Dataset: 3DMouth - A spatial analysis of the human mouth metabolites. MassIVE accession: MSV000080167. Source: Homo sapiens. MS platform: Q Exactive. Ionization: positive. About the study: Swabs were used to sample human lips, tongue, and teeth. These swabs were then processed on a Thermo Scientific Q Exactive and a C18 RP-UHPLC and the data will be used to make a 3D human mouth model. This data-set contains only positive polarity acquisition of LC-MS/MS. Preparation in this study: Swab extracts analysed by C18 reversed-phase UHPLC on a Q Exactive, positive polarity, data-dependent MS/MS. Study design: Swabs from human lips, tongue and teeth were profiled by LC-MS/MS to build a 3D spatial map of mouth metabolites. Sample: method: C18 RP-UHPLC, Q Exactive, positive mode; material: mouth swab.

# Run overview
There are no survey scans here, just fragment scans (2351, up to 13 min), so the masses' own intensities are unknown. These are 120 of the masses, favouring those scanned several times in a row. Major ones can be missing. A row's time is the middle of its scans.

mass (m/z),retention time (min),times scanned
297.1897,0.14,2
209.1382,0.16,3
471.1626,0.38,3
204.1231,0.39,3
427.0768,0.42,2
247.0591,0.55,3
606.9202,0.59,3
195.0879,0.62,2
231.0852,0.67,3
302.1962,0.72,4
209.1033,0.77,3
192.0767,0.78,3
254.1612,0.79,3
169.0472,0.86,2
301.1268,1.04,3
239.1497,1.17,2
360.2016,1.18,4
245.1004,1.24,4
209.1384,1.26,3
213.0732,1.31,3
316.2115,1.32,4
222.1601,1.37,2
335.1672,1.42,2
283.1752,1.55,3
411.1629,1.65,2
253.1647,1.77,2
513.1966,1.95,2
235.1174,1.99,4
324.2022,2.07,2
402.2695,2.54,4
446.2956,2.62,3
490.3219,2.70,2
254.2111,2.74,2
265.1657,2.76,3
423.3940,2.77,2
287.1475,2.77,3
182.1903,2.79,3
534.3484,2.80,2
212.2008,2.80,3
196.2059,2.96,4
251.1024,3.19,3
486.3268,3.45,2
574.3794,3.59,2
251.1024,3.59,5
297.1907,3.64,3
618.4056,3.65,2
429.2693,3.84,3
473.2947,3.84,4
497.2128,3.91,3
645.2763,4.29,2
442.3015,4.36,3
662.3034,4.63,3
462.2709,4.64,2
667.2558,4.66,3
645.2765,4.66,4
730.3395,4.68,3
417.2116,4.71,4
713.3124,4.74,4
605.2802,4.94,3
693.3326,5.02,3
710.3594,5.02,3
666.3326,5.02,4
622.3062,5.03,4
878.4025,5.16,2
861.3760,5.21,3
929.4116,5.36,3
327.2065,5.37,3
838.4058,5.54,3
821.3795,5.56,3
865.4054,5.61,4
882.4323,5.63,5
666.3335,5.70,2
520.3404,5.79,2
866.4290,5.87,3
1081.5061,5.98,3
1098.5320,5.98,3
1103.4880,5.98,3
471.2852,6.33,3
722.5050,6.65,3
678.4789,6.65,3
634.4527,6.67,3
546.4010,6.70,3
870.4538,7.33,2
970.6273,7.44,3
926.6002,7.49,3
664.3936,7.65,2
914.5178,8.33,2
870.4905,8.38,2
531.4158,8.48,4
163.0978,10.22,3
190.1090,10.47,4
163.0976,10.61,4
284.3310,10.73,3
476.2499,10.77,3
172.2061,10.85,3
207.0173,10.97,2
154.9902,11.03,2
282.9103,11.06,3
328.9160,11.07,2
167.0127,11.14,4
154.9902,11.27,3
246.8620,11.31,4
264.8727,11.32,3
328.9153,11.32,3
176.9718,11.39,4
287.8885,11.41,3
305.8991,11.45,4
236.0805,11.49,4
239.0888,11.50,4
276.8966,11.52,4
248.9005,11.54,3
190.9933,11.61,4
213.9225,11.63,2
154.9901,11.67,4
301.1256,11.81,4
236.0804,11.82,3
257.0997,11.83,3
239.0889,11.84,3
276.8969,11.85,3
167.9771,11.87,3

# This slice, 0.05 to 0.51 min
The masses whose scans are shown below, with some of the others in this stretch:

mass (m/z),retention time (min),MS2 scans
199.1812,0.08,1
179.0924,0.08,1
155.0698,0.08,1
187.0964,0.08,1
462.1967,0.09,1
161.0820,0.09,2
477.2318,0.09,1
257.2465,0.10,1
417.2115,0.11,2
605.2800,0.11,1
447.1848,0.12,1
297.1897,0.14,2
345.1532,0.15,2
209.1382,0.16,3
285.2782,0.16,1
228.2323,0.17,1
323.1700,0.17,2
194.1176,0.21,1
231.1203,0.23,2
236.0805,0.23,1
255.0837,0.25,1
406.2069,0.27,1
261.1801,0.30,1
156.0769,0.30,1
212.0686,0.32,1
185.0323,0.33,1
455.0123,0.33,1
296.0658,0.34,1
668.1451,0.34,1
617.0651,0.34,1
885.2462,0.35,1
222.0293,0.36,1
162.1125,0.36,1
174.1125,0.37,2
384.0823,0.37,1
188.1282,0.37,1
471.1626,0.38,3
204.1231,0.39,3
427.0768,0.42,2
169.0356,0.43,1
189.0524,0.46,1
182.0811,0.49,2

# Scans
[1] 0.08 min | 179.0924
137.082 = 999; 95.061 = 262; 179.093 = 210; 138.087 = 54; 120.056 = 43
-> Likely formula C8H10N4O ([M+H]+, ion C8H11N4O+). Confidence 0.90.
Assigned peaks: 95.061 C5H7N2+ loss of C3H4N2O; 120.056 C6H6N3+ loss of C2H5NO; 137.082 C6H9N4+ loss of C2H2O; 179.093 C8H11N4O+ precursor

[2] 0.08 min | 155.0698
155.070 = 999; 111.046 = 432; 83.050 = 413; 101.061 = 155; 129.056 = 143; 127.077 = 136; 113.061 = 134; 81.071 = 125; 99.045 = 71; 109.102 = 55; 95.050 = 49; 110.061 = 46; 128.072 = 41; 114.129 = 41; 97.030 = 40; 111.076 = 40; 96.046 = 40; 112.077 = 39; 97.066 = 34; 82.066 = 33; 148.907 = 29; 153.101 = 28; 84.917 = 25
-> Composition C8H11O3+; not identified further. Possibly formed in the source. Confidence 0.91.
Assigned peaks: 81.071 C6H9+ loss of C2H2O3; 83.050 C5H7O+ loss of C3H4O2; 95.050 C6H7O+ loss of C2H4O2; 97.030 C5H5O2+ loss of C3H6O; 97.066 C6H9O+ loss of C2H2O2; 99.045 C5H7O2+ loss of C3H4O; 101.061 C5H9O2+ loss of C3H2O; 111.046 C6H7O2+ loss of C2H4O; 113.061 C6H9O2+ loss of C2H2O; 127.077 C7H11O2+ loss of CO; 129.056 C6H9O3+ loss of C2H2

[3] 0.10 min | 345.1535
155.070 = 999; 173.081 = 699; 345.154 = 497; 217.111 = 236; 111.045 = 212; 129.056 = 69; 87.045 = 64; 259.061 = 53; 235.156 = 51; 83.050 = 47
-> Composition C16H25O8+; not identified further. Confidence 0.99.
Assigned peaks: 83.050 C5H7O+; 87.045 C4H7O2+; 111.045 C6H7O2+; 129.056 C6H9O3+; 345.154 C16H25O8+ precursor

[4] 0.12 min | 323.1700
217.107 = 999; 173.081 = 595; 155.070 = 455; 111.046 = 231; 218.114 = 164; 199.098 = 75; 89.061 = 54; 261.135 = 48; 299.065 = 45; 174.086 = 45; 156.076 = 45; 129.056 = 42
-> Composition C14H27O8+; not identified further. Confidence 0.98.
Assigned peaks: 89.061 C4H9O2+; 111.046 C6H7O2+; 129.056 C6H9O3+; 217.107 C10H17O5+; 261.135 C12H21O6+ loss of C2H6O2

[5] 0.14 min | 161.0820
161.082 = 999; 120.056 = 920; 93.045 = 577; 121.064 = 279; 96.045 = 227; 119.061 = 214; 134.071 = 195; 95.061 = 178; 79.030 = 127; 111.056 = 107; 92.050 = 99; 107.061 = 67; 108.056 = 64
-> Composition C8H9N4+; not identified further. Confidence 1.00.
Assigned peaks: 79.030 C4H3N2+ loss of C4H6N2; 92.050 C6H6N+ loss of C2H3N3; 93.045 C5H5N2+ loss of C3H4N2; 95.061 C5H7N2+ loss of C3H2N2; 107.061 C6H7N2+ loss of C2H2N2; 108.056 C5H6N3+ loss of C3H3N; 119.061 C7H7N2+ loss of CH2N2; 120.056 C6H6N3+ loss of C2H3N; 134.071 C7H8N3+ loss of HCN; 161.082 C8H9N4+ precursor

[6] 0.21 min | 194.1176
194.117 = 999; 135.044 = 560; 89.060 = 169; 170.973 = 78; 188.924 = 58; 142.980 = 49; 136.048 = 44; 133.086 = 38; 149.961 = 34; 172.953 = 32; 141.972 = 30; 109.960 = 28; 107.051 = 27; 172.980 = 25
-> Composition C11H16NO2+; not identified further. Confidence 0.99.
Assigned peaks: 107.051 C7H7O+ loss of C4H9NO; 135.044 C8H7O2+ loss of C3H9N; 194.117 C11H16NO2+ precursor

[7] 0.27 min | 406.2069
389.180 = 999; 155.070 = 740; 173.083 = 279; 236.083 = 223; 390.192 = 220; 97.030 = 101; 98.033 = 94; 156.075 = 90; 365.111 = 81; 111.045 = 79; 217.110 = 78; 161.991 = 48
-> Composition C18H32NO9+; not identified further. Confidence 0.99. Likely class: Carboxylic acids and derivatives.
Assigned peaks: 97.030 C5H5O2+; 111.045 C6H7O2+; 389.180 C18H29O9+ loss of NH3

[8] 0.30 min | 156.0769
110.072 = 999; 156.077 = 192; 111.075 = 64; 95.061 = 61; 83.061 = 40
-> histidine, NC(Cc1c[nH]cn1)C(=O)O; C6H9N3O2, [M+H]+. No standard was run. Confidence 0.91.
Assigned peaks: 83.061 C4H7N2+ from *Cc1c[nH]cn1; 95.061 C5H7N2+ loss of CH3NO2; 110.072 C5H8N3+ histidine immonium; 156.077 C6H10N3O2+ precursor
Ranked candidates for C6H9N3O2 [M+H]+: histidine, NC(Cc1c[nH]cn1)C(=O)O, p=0.91; none of these, p=0.09

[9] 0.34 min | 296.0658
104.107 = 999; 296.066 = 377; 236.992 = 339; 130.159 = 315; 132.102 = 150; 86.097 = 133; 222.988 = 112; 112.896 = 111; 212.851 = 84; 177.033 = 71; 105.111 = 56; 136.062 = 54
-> [M+K]+ of C8H20NO6P, probably Glycero-3-phosphocholine, C[N+](C)(C)CCOP(=O)([O-])OCC(O)CO. Confidence 0.72. Likely class: Glycerophospholipids.
Assigned peaks: 86.097 C5H12N+; 104.107 C5H14NO+ choline; 132.102 C6H14NO2+; 177.033 C6H10O4P+; 236.992 C5H11KO6P+ from *CCOP(=O)([O-])OCC(O)CO; 296.066 C8H20KNO6P+ precursor
Ranked candidates for C8H20NO6P [M+K]+: Glycero-3-phosphocholine, C[N+](C)(C)CCOP(=O)([O-])OCC(O)CO, p=0.72; beta-glycerylphosphocholine, C[N+](C)(C)CCOP(=O)([O-])OC(CO)CO, p=0.05; none of these, p=0.23

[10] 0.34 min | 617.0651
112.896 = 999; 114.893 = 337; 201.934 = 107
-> Reads as inorganic or metal-containing ion. Confidence 0.80.

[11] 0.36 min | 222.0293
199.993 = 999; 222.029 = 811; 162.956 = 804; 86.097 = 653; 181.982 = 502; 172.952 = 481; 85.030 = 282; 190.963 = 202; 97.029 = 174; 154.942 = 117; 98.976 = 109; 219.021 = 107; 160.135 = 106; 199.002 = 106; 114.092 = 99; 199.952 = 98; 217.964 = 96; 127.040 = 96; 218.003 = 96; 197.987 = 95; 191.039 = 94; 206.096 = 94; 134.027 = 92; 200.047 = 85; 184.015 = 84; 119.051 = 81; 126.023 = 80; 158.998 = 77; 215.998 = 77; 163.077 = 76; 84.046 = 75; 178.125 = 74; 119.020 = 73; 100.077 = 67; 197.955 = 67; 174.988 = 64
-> Tentative composition C5H14KNO4P+.

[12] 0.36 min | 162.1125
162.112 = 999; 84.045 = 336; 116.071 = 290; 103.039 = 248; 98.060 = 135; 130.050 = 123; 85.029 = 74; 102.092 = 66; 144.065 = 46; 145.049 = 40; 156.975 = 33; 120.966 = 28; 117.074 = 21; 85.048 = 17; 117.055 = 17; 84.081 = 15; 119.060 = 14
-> Composition C7H16NO3+; not identified further. Confidence 1.00. Likely class: Organonitrogen compounds.
Assigned peaks: 84.045 C4H6NO+; 84.081 C5H10N+ loss of C2H6O3; 85.029 C4H5O2+; 98.060 C5H8NO+; 102.092 C5H12NO+ loss of C2H4O2; 103.039 C4H7O3+ loss of C3H9N; 116.071 C5H10NO2+ loss of C2H6O; 117.055 C5H9O3+ loss of C2H7N; 162.112 C7H16NO3+ precursor

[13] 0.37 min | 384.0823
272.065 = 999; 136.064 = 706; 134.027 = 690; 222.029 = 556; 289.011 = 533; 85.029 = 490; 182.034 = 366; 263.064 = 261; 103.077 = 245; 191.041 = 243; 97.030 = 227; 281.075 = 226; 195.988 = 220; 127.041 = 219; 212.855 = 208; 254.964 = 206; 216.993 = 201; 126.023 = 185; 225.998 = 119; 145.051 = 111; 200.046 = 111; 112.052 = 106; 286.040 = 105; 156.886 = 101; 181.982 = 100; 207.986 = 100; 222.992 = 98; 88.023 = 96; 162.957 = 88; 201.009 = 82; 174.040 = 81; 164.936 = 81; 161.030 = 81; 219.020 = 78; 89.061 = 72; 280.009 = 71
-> Mass differences fit C6H10O5 to 222.029. Small ions: 89.061 C4H9O2+, 85.029 C4H5O2+.

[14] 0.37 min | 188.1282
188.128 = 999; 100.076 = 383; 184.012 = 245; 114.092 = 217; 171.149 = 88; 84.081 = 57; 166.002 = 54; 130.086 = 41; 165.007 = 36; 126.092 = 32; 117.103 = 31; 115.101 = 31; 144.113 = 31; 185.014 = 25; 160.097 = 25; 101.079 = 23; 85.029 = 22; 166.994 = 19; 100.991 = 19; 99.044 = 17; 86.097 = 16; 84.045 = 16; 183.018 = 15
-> Tentative composition C9H18NO3+. Confidence 0.76.
Assigned peaks: 84.045 C4H6NO+; 84.081 C5H10N+; 85.029 C4H5O2+; 86.097 C5H12N+; 99.044 C5H7O2+ loss of C4H11NO; 100.076 C5H10NO+ loss of C4H8O2; 114.092 C6H12NO+ loss of C3H6O2; 126.092 C7H12NO+ loss of C2H6O2; 130.086 C6H12NO2+ loss of C3H6O; 160.097 C7H14NO3+ loss of C2H4; 188.128 C9H18NO3+ precursor

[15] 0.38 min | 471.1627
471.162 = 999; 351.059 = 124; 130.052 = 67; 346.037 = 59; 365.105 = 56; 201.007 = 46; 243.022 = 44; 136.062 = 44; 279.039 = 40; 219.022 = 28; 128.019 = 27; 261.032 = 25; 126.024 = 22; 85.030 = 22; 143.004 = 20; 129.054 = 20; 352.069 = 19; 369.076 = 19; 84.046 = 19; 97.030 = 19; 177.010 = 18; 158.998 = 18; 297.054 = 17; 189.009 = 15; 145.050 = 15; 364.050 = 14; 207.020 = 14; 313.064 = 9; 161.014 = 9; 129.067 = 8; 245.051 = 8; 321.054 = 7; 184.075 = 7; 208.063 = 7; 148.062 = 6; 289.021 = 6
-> Small ions: 85.030 C4H5O2+, 84.046 C4H6NO+. Commonly read as 84.046 (glutamate or glutamine fragment), though other structures fit.

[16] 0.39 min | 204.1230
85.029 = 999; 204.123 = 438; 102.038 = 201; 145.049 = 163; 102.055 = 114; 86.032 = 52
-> Composition C9H18NO4+; not identified further. Confidence 1.00.
Assigned peaks: 85.029 C4H5O2+; 102.055 C4H8NO2+; 145.049 C6H9O4+ loss of C3H9N; 204.123 C9H18NO4+ precursor

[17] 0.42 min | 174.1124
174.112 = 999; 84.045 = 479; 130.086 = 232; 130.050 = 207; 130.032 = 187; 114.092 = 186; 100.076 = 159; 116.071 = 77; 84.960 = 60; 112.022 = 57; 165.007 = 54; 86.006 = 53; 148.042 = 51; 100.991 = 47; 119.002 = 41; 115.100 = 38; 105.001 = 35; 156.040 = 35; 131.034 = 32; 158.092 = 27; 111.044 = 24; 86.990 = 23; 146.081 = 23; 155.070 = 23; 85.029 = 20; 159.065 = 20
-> Composition C8H16NO3+; not identified further. Confidence 0.98.
Assigned peaks: 84.045 C4H6NO+ loss of C4H10O2; 85.029 C4H5O2+ loss of C4H11NO; 100.076 C5H10NO+ loss of C3H6O2; 111.044 C6H7O2+; 114.092 C6H12NO+ loss of C2H4O2; 116.071 C5H10NO2+ loss of C3H6O; 130.050 C5H8NO3+ loss of C3H8; 130.086 C6H12NO2+ loss of C2H4O; 146.081 C6H12NO3+ loss of C2H4; 174.112 C8H16NO3+ precursor

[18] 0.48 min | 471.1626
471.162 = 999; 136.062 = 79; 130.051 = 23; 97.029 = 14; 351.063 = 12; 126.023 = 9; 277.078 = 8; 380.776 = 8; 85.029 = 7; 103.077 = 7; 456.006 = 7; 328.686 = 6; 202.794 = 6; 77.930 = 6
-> Tentative composition C20H32KO10+. This ion alone may not settle the call.

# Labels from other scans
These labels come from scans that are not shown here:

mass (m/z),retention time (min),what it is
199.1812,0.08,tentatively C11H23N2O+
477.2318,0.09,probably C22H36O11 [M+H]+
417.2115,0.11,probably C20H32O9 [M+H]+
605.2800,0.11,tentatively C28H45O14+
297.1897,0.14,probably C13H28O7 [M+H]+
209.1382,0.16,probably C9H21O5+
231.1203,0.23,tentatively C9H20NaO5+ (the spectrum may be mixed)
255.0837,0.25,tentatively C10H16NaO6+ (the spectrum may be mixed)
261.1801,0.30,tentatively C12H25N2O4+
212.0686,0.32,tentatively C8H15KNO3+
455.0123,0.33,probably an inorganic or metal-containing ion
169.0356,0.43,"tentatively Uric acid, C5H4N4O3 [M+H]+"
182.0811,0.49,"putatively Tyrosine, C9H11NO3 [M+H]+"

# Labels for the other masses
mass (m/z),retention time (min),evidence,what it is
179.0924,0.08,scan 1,probably C8H10N4O [M+H]+
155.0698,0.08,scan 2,C8H11O3+
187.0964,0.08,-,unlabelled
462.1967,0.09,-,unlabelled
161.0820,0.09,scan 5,C8H9N4+
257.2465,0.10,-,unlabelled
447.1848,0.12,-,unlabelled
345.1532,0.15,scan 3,C16H25O8+
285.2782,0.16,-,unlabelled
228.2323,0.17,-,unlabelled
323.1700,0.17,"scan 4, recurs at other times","C14H27O8+ (perhaps background, or a peak's tail)"
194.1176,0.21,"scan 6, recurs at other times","C11H16NO2+ (perhaps background, or a peak's tail)"
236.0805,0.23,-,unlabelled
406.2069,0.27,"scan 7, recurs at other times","C18H32NO9+ (perhaps background, or a peak's tail)"
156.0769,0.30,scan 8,"histidine, C6H9N3O2 [M+H]+"
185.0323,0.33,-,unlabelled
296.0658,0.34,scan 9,"likely Glycero-3-phosphocholine, C8H20NO6P [M+K]+"
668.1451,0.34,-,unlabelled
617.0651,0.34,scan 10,probably an inorganic or metal-containing ion
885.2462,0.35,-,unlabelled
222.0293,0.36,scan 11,tentatively C5H14KNO4P+
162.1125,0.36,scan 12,C7H16NO3+
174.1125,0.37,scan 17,C8H16NO3+
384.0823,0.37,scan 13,unlabelled
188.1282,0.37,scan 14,tentatively C9H18NO3+
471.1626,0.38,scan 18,tentatively C20H32KO10+
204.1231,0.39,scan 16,C9H18NO4+
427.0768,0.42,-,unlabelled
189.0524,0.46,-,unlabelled